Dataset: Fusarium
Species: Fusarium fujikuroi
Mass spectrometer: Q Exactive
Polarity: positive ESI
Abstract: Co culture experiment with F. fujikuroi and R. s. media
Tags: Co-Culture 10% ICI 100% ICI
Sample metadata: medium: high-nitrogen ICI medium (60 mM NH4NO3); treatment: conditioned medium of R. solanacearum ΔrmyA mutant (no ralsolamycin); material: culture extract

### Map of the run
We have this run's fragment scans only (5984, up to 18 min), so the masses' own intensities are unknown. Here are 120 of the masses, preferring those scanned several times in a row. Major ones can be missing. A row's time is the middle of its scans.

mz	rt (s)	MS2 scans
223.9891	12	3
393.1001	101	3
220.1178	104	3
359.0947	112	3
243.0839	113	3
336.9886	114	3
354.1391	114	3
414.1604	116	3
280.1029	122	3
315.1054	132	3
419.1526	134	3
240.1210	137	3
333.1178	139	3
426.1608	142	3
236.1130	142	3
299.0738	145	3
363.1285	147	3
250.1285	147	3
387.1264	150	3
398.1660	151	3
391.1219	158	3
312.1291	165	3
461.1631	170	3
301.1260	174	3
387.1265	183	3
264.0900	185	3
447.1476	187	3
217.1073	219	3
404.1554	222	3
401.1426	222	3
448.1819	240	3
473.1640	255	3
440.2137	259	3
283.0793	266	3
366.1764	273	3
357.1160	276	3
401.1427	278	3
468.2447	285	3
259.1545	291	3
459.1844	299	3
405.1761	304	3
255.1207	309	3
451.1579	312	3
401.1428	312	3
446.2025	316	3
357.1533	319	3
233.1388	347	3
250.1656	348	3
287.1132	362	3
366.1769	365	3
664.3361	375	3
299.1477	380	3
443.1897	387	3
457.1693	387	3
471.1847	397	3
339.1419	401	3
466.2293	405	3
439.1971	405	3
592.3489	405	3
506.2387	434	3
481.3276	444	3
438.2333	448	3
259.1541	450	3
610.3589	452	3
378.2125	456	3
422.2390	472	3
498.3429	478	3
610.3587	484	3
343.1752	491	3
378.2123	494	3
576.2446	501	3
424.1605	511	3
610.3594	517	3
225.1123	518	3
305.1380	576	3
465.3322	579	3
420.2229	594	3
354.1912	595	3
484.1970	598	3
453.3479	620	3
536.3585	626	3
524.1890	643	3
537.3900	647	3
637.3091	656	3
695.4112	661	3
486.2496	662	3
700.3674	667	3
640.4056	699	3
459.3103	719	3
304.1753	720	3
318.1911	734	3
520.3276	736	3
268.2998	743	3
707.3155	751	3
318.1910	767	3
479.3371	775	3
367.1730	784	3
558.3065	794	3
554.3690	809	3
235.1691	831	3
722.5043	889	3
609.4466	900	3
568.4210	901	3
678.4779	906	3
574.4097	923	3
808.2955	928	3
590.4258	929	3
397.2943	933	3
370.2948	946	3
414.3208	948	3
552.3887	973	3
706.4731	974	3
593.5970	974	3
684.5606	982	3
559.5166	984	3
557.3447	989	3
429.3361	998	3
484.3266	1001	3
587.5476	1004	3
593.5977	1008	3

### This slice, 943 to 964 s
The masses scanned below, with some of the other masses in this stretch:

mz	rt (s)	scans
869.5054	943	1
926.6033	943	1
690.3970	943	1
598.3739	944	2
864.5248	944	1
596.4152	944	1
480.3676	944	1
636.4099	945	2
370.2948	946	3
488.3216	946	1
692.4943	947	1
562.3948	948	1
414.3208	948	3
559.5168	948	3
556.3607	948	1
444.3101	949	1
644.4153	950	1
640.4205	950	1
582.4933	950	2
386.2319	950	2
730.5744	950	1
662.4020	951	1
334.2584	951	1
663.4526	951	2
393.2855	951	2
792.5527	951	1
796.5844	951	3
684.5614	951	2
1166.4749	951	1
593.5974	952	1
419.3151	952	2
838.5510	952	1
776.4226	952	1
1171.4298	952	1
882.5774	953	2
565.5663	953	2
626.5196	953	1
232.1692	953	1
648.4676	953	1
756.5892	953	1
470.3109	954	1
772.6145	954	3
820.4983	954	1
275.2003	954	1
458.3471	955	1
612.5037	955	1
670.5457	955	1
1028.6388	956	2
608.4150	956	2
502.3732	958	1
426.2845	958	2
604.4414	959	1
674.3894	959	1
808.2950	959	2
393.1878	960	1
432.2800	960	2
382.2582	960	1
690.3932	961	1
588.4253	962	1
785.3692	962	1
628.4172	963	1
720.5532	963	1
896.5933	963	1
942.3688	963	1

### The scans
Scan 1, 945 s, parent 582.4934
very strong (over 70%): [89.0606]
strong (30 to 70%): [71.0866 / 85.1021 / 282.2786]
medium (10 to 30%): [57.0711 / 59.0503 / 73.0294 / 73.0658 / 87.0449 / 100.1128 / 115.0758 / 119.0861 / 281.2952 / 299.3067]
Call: Best ion formula, uncertain: C31H68NO8+. (p = 0.90).
Peak formulas, by exact mass: 282.2786 = C18H36NO+; 119.0861 = C9H11+; 115.0758 = C6H11O2+; 87.0449 = C4H7O2+; 85.1021 = C6H13+; 73.0658 = C4H9O+; 73.0294 = C3H5O2+; 71.0866 = C5H11+; 59.0503 = C3H7O+; 57.0711 = C4H9+

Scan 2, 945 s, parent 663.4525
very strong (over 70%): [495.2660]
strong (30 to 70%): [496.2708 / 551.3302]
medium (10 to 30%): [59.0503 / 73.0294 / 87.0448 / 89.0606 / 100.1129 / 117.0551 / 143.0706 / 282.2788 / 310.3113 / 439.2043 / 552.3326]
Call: Likely Tris(2,4-di-tert-butylphenyl)phosphate, CC(C)(C)c1ccc(OP(=O)(Oc2ccc(C(C)(C)C)cc2C(C)(C)C)Oc2ccc(C(C)(C)C)cc2C(C)(C)C)c(C(C)(C)C)c1 or a close isomer (C42H63O4P, [M+H]+). (p = 0.73).
Chance of each structure for C42H63O4P [M+H]+: Tris(2,4-di-tert-butylphenyl)phosphate, CC(C)(C)c1ccc(OP(=O)(Oc2ccc(C(C)(C)C)cc2C(C)(C)C)Oc2ccc(C(C)(C)C)cc2C(C)(C)C)c(C(C)(C)C)c1 50%; tris(2,3-ditert-butylphenyl) phosphate, CC(C)(C)c1cccc(OP(=O)(Oc2cccc(C(C)(C)C)c2C(C)(C)C)Oc2cccc(C(C)(C)C)c2C(C)(C)C)c1C(C)(C)C 5%; something else 45%
Peak formulas, by exact mass: 551.3302 = C34H48O4P+ (loss of C8H16); 495.2660 = C30H40O4P+ (loss of C12H24); 439.2043 = C26H32O4P+; 59.0503 = C3H7O+

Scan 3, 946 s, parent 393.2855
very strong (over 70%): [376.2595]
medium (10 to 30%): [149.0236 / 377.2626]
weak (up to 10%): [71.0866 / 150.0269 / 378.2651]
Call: Best ion formula, uncertain: C21H37N4O3+. (p = 0.64).
Chance of each structure for C21H33N3O3 [M+NH4]+: CC(C)(C)C(=O)Nc1cc(NC(=O)C(C)(C)C)cc(NC(=O)C(C)(C)C)c1 25%; something else 75%
Peak formulas, by exact mass: 376.2595 = C21H34N3O3+ (loss of NH3); 149.0236 = C8H5O3+

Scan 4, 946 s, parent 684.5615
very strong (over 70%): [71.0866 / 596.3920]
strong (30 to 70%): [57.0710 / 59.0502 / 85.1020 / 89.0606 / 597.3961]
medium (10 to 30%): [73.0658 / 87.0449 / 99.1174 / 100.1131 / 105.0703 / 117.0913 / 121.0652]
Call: Ion formula C36H78NO10+; adduct and structure open. (p = 1.00). Likely class: Organooxygen compounds.
Peak formulas, by exact mass: 121.0652 = C8H9O+; 117.0913 = C6H13O2+; 105.0703 = C8H9+; 99.1174 = C7H15+; 87.0449 = C4H7O2+; 85.1020 = C6H13+; 73.0658 = C4H9O+; 71.0866 = C5H11+; 59.0502 = C3H7O+; 57.0710 = C4H9+

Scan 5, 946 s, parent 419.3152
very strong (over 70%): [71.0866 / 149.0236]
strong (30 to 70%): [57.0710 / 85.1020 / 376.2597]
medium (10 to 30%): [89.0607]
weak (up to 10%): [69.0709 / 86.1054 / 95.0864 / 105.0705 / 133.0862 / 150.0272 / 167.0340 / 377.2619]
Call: Formula candidates: C26H43O4+, score 0.74. If C26H43O4+: peaks explained: 167.0340 C8H7O4+, 149.0236 C8H5O3+, 105.0705 C8H9+, 95.0864 C7H11+, 85.1020 C6H13+, 71.0866 C5H11+, 69.0709 C5H9+, 57.0710 C4H9+. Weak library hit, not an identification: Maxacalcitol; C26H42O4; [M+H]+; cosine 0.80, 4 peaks.

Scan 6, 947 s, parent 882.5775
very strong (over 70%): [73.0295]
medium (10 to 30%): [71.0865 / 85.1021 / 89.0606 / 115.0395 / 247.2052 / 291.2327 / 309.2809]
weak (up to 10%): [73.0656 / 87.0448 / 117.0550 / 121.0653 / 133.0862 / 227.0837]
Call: Small ions: 117.0550 C5H9O3+, 115.0395 C5H7O3+, 89.0606 C4H9O2+, 87.0448 C4H7O2+, 85.1021 C6H13+, 73.0656 C4H9O+, 73.0295 C3H5O2+, 71.0865 C5H11+.

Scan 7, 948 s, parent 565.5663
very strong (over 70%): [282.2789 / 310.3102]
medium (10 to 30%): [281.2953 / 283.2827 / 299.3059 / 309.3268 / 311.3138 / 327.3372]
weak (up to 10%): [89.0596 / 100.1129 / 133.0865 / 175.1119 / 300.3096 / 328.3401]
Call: Likely N-[2-(hexadecanoylamino)ethyl]octadecanamide, CCCCCCCCCCCCCCCCCC(=O)NCCNC(=O)CCCCCCCCCCCCCCC or a close isomer (C36H72N2O2, [M+H]+). (p = 0.73). Likely class: Fatty Acyls.
Peak formulas, by exact mass: 327.3372 = C20H43N2O+; 310.3102 = C20H40NO+; 309.3268 = C20H41N2+; 299.3059 = C18H39N2O+; 282.2789 = C18H36NO+; 281.2953 = C18H37N2+; 175.1119 = C12H15O+

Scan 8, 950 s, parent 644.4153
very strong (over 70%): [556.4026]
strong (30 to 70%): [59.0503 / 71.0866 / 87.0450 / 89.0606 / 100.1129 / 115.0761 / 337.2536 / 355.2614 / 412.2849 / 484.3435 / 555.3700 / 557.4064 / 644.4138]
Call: Formula candidates: C37H58NO8+, score 0.54. If C37H58NO8+: peaks explained: 556.4026 C34H54NO5+, 555.3700 C34H51O6+, 484.3435 C30H46NO4+, 412.2849 C26H38NO3+, 337.2536 C24H33O+, 115.0761 C6H11O2+, 100.1129 C6H14N+, 87.0450 C4H7O2+, 71.0866 C5H11+, 59.0503 C3H7O+.

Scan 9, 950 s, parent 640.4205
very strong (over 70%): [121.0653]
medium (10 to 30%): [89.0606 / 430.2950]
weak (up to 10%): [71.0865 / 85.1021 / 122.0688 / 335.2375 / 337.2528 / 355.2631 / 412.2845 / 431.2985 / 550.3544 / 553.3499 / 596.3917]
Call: Best ion formula, uncertain: C38H58NO7+. (p = 0.84).
Peak formulas, by exact mass: 550.3544 = C34H48NO5+ (loss of C4H10O2); 430.2950 = C26H40NO4+; 412.2845 = C26H38NO3+; 355.2631 = C24H35O2+; 337.2528 = C24H33O+; 335.2375 = C24H31O+; 121.0653 = C8H9O+; 85.1021 = C6H13+; 71.0865 = C5H11+

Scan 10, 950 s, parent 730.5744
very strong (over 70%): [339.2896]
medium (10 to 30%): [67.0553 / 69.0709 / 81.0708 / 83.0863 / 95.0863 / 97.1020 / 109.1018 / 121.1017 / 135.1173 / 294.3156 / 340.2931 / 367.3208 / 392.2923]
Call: Ion formula C41H81NO7P+; adduct and structure open. (p = 1.00). Likely class: Glycerophospholipids.
Peak formulas, by exact mass: 392.2923 = C20H43NO4P+; 367.3208 = C23H43O3+; 339.2896 = C21H39O3+; 294.3156 = C20H40N+; 135.1173 = C10H15+; 121.1017 = C9H13+; 109.1018 = C8H13+; 97.1020 = C7H13+; 95.0863 = C7H11+; 83.0863 = C6H11+; 81.0708 = C6H9+; 69.0709 = C5H9+; 67.0553 = C5H7+

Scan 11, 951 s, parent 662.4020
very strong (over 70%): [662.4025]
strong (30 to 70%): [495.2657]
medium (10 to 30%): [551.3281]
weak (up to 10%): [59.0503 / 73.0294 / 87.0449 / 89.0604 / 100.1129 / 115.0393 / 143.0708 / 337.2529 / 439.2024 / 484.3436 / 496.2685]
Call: Best ion formula, uncertain: C38H57NNaO7+. Another ion of the same compound would help confirm this. (p = 0.81).
Peak formulas, by exact mass: 662.4025 = C38H57NNaO7+ (precursor); 551.3281 = C33H45NO6+•; 495.2657 = C29H37NO6+•; 439.2024 = C25H29NO6+•; 115.0393 = C5H7O3+; 100.1129 = C6H14N+; 87.0449 = C4H7O2+; 73.0294 = C3H5O2+; 59.0503 = C3H7O+

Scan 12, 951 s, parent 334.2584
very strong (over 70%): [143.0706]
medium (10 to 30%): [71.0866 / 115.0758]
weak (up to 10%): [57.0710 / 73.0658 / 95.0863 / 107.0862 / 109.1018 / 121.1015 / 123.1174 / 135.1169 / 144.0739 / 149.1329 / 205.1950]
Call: Best ion formula, uncertain: C17H36NO5+. (p = 0.78).
Chance of each structure for C17H32O5 [M+NH4]+: 7-(10-hydroxydecoxy)-7-oxoheptanoic acid, O=C(O)CCCCCC(=O)OCCCCCCCCCCO 20%; something else 80%
Peak formulas, by exact mass: 205.1950 = C15H25+; 149.1329 = C11H17+; 135.1169 = C10H15+; 123.1174 = C9H15+; 121.1015 = C9H13+; 115.0758 = C6H11O2+; 109.1018 = C8H13+; 95.0863 = C7H11+; 73.0658 = C4H9O+; 71.0866 = C5H11+; 57.0710 = C4H9+

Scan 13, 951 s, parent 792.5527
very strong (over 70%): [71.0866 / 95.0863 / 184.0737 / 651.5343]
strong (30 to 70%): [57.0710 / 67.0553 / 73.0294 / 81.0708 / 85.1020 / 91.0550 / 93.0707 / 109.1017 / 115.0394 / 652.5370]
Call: Ion formula C45H79NO8P+; adduct and structure open. (p = 0.99). Likely class: Glycerophospholipids.
Peak formulas, by exact mass: 184.0737 = C5H15NO4P+; 115.0394 = C5H7O3+; 109.1017 = C8H13+; 95.0863 = C7H11+; 93.0707 = C7H9+; 91.0550 = C7H7+; 85.1020 = C6H13+; 81.0708 = C6H9+; 73.0294 = C3H5O2+; 71.0866 = C5H11+; 67.0553 = C5H7+; 57.0710 = C4H9+

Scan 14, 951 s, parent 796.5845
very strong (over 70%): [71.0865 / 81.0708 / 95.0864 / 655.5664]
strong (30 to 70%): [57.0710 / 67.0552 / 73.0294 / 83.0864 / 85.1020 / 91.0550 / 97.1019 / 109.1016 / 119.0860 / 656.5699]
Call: [M+H]+ of PE 40:4, C45H82NO8P (rule-based lipid annotation).
Peak formulas, by exact mass: 655.5664 = C43H75O4+ (loss of C2H8NO4P); 119.0860 = C9H11+; 109.1016 = C8H13+; 97.1019 = C7H13+; 95.0864 = C7H11+; 91.0550 = C7H7+; 85.1020 = C6H13+; 83.0864 = C6H11+; 81.0708 = C6H9+; 73.0294 = C3H5O2+; 71.0865 = C5H11+; 67.0552 = C5H7+; 57.0710 = C4H9+

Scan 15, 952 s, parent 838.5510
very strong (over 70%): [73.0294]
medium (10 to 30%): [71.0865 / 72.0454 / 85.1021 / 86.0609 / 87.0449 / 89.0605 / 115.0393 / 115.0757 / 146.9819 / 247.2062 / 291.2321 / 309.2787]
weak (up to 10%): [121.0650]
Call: Best ion formula, uncertain: C42H80NO15+. (p = 0.78).
Peak formulas, by exact mass: 309.2787 = C20H37O2+; 291.2321 = C19H31O2+; 247.2062 = C17H27O+; 121.0650 = C8H9O+; 115.0757 = C6H11O2+; 115.0393 = C5H7O3+; 89.0605 = C4H9O2+; 87.0449 = C4H7O2+; 85.1021 = C6H13+; 73.0294 = C3H5O2+; 71.0865 = C5H11+

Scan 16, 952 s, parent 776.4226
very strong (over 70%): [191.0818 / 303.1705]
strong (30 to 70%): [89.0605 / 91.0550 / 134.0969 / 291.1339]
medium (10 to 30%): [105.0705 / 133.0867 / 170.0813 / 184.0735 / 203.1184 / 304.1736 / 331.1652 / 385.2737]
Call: Small ions: 134.0969 C9H12N+, 105.0705 C8H9+, 91.0550 C7H7+, 89.0605 C4H9O2+.

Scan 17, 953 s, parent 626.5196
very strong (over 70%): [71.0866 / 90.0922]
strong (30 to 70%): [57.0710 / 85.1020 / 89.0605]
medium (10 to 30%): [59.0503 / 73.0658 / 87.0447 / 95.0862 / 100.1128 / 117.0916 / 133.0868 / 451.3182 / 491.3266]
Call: Ion formula C33H72NO9+; adduct and structure open. (p = 0.96).
Peak formulas, by exact mass: 117.0916 = C6H13O2+; 95.0862 = C7H11+; 87.0447 = C4H7O2+; 85.1020 = C6H13+; 73.0658 = C4H9O+; 71.0866 = C5H11+; 59.0503 = C3H7O+; 57.0710 = C4H9+

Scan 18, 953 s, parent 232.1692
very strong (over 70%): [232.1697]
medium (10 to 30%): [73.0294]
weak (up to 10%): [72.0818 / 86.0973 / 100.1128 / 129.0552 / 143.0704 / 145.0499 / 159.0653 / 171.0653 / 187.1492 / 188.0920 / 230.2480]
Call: Small ions: 100.1128 C6H14N+, 86.0973 C5H12N+, 72.0818 C4H10N+.

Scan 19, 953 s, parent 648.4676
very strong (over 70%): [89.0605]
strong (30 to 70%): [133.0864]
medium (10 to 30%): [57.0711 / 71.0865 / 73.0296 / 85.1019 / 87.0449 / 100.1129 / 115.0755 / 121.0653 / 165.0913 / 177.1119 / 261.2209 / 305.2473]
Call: Ion formula C34H66NO10+; adduct and structure open. (p = 0.97). Likely class: Phenol ethers.
Peak formulas, by exact mass: 305.2473 = C20H33O2+; 261.2209 = C18H29O+; 165.0913 = C10H13O2+; 121.0653 = C8H9O+; 115.0755 = C6H11O2+; 87.0449 = C4H7O2+; 85.1019 = C6H13+; 73.0296 = C3H5O2+; 71.0865 = C5H11+; 57.0711 = C4H9+

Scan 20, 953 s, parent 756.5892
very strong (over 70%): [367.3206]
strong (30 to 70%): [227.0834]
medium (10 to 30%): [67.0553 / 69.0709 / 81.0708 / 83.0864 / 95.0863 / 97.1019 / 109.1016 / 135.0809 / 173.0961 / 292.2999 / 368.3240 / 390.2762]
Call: Ion C43H83NO7P+, likely [M+H]+ of C43H82NO7P; structure open. (p = 0.97). Likely class: Glycerophospholipids.
Peak formulas, by exact mass: 390.2762 = C20H41NO4P+; 367.3206 = C23H43O3+; 292.2999 = C20H38N+; 227.0834 = C11H16O3P+; 173.0961 = C12H13O+; 135.0809 = C9H11O+; 109.1016 = C8H13+; 97.1019 = C7H13+; 95.0863 = C7H11+; 83.0864 = C6H11+; 81.0708 = C6H9+; 69.0709 = C5H9+; 67.0553 = C5H7+

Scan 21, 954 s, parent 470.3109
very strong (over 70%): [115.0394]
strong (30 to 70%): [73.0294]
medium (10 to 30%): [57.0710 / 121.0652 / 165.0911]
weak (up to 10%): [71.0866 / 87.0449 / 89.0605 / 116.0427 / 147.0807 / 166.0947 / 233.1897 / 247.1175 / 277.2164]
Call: Ion C25H44NO7+, likely [M+NH4]+ of C25H40O7; structure open. (p = 0.96).
Peak formulas, by exact mass: 277.2164 = C18H29O2+ (loss of C7H15NO5); 247.1175 = C11H19O6+; 233.1897 = C16H25O+; 165.0911 = C10H13O2+; 147.0807 = C10H11O+; 121.0652 = C8H9O+; 115.0394 = C5H7O3+; 87.0449 = C4H7O2+; 73.0294 = C3H5O2+; 57.0710 = C4H9+

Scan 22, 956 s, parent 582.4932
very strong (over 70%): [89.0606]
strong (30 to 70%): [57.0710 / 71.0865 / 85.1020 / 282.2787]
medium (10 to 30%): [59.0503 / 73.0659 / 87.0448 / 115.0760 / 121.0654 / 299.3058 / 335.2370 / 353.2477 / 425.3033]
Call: Best ion formula, uncertain: C31H68NO8+. (p = 0.90).
Peak formulas, by exact mass: 282.2787 = C18H36NO+; 121.0654 = C8H9O+; 115.0760 = C6H11O2+; 87.0448 = C4H7O2+; 85.1020 = C6H13+; 73.0659 = C4H9O+; 71.0865 = C5H11+; 59.0503 = C3H7O+; 57.0710 = C4H9+

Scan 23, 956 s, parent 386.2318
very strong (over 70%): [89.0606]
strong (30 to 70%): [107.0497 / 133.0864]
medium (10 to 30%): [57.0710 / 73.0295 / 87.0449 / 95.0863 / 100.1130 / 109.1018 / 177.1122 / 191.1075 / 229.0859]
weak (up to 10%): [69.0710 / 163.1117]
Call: Ion C23H32NO4+, likely [M+NH4]+ of C23H28O4; structure open. (p = 0.93). Likely class: Benzene and substituted derivatives.
Chance of each structure for C23H28O4 [M+NH4]+: CC(C)(C)c1cc(C=O)cc(Cc2cc(C=O)cc(C(C)(C)C)c2O)c1O 10%; CC(C)(C)c1cc(Cc2cc(C=O)c(O)c(C(C)(C)C)c2)cc(C=O)c1O 5%; something else 85%
Peak formulas, by exact mass: 229.0859 = C14H13O3+ (loss of C9H19NO); 191.1075 = C12H15O2+ (loss of C11H17NO2); 163.1117 = C11H15O+; 109.1018 = C8H13+; 107.0497 = C7H7O+; 95.0863 = C7H11+; 87.0449 = C4H7O2+; 73.0295 = C3H5O2+; 69.0710 = C5H9+; 57.0710 = C4H9+

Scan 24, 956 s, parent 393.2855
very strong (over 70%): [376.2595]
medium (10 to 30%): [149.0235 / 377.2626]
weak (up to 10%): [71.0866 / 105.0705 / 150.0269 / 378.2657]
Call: Best ion formula, uncertain: C21H37N4O3+. (p = 0.64).
Chance of each structure for C21H33N3O3 [M+NH4]+: CC(C)(C)C(=O)Nc1cc(NC(=O)C(C)(C)C)cc(NC(=O)C(C)(C)C)c1 25%; something else 75%
Peak formulas, by exact mass: 376.2595 = C21H34N3O3+ (loss of NH3); 149.0235 = C8H5O3+; 105.0705 = C8H9+

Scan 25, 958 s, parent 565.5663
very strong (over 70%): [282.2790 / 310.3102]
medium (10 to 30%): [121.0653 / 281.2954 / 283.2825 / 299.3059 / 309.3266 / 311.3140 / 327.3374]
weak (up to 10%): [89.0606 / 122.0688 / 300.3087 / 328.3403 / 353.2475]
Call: Likely N-[2-(hexadecanoylamino)ethyl]octadecanamide, CCCCCCCCCCCCCCCCCC(=O)NCCNC(=O)CCCCCCCCCCCCCCC or a close isomer (C36H72N2O2, [M+H]+). (p = 0.73).
Peak formulas, by exact mass: 327.3374 = C20H43N2O+; 310.3102 = C20H40NO+; 309.3266 = C20H41N2+; 299.3059 = C18H39N2O+; 282.2790 = C18H36NO+; 281.2954 = C18H37N2+; 121.0653 = C8H9O+

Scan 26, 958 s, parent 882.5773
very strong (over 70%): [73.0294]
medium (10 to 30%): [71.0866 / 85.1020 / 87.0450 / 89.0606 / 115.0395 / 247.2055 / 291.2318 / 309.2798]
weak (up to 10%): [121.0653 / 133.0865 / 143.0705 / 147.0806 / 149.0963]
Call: Small ions: 115.0395 C5H7O3+, 89.0606 C4H9O2+, 87.0450 C4H7O2+, 85.1020 C6H13+, 73.0294 C3H5O2+, 71.0866 C5H11+.

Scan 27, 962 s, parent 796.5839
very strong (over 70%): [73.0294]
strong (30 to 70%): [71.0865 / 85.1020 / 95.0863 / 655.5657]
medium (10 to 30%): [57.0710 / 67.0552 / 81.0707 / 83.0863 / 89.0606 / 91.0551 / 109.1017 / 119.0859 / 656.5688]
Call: Lipid: PE 40:4 (C45H82NO8P, [M+H]+).
Peak formulas, by exact mass: 655.5657 = C43H75O4+ (loss of C2H8NO4P); 119.0859 = C9H11+; 109.1017 = C8H13+; 95.0863 = C7H11+; 91.0551 = C7H7+; 85.1020 = C6H13+; 83.0863 = C6H11+; 81.0707 = C6H9+; 73.0294 = C3H5O2+; 71.0865 = C5H11+; 67.0552 = C5H7+; 57.0710 = C4H9+

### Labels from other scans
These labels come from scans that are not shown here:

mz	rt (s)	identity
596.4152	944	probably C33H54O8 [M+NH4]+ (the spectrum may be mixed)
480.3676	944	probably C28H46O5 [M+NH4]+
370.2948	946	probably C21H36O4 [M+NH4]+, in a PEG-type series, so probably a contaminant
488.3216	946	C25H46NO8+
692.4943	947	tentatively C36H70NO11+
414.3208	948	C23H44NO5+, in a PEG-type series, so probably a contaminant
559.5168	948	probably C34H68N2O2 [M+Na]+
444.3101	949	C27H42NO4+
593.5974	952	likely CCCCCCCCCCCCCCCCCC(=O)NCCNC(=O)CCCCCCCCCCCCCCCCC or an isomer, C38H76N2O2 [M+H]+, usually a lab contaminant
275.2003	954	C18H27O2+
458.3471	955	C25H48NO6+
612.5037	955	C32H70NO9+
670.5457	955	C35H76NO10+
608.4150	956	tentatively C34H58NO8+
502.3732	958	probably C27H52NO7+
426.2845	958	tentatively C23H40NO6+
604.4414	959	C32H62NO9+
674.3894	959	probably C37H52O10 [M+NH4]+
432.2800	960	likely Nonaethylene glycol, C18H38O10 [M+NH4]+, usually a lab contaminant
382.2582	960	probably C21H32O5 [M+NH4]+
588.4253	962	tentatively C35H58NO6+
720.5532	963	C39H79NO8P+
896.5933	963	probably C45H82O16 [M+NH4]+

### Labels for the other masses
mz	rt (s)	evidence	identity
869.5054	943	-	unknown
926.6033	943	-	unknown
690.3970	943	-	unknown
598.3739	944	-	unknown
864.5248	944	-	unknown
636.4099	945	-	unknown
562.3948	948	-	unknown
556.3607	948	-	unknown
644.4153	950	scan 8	unknown
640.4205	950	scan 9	tentatively C38H58NO7+
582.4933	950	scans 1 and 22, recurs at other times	tentatively C31H68NO8+ (perhaps background, or a peak's tail)
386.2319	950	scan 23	probably C23H28O4 [M+NH4]+
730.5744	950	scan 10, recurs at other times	C41H81NO7P+ (perhaps background, or a peak's tail)
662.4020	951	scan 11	tentatively C38H57NNaO7+
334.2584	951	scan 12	tentatively C17H36NO5+
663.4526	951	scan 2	likely Tris(2,4-di-tert-butylphenyl)phosphate or an isomer, C42H63O4P [M+H]+, usually a lab contaminant
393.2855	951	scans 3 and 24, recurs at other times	tentatively C21H37N4O3+ (perhaps background, or a peak's tail)
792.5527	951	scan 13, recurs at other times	C45H79NO8P+ (perhaps background, or a peak's tail)
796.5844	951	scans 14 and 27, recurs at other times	PE 40:4, C45H82NO8P [M+H]+ (perhaps background, or a peak's tail)
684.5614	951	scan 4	C36H78NO10+
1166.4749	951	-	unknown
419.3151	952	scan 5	unknown
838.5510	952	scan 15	tentatively C42H80NO15+
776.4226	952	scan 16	unknown
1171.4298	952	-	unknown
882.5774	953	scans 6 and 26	unknown
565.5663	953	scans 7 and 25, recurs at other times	likely N-[2-(hexadecanoylamino)ethyl]octadecanamide or an isomer, C36H72N2O2 [M+H]+, usually a lab contaminant (perhaps background, or a peak's tail)
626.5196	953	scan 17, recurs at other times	C33H72NO9+ (perhaps background, or a peak's tail)
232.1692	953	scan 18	unknown
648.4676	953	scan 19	C34H66NO10+
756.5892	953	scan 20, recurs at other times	probably C43H82NO7P [M+H]+ (perhaps background, or a peak's tail)
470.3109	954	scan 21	probably C25H40O7 [M+NH4]+
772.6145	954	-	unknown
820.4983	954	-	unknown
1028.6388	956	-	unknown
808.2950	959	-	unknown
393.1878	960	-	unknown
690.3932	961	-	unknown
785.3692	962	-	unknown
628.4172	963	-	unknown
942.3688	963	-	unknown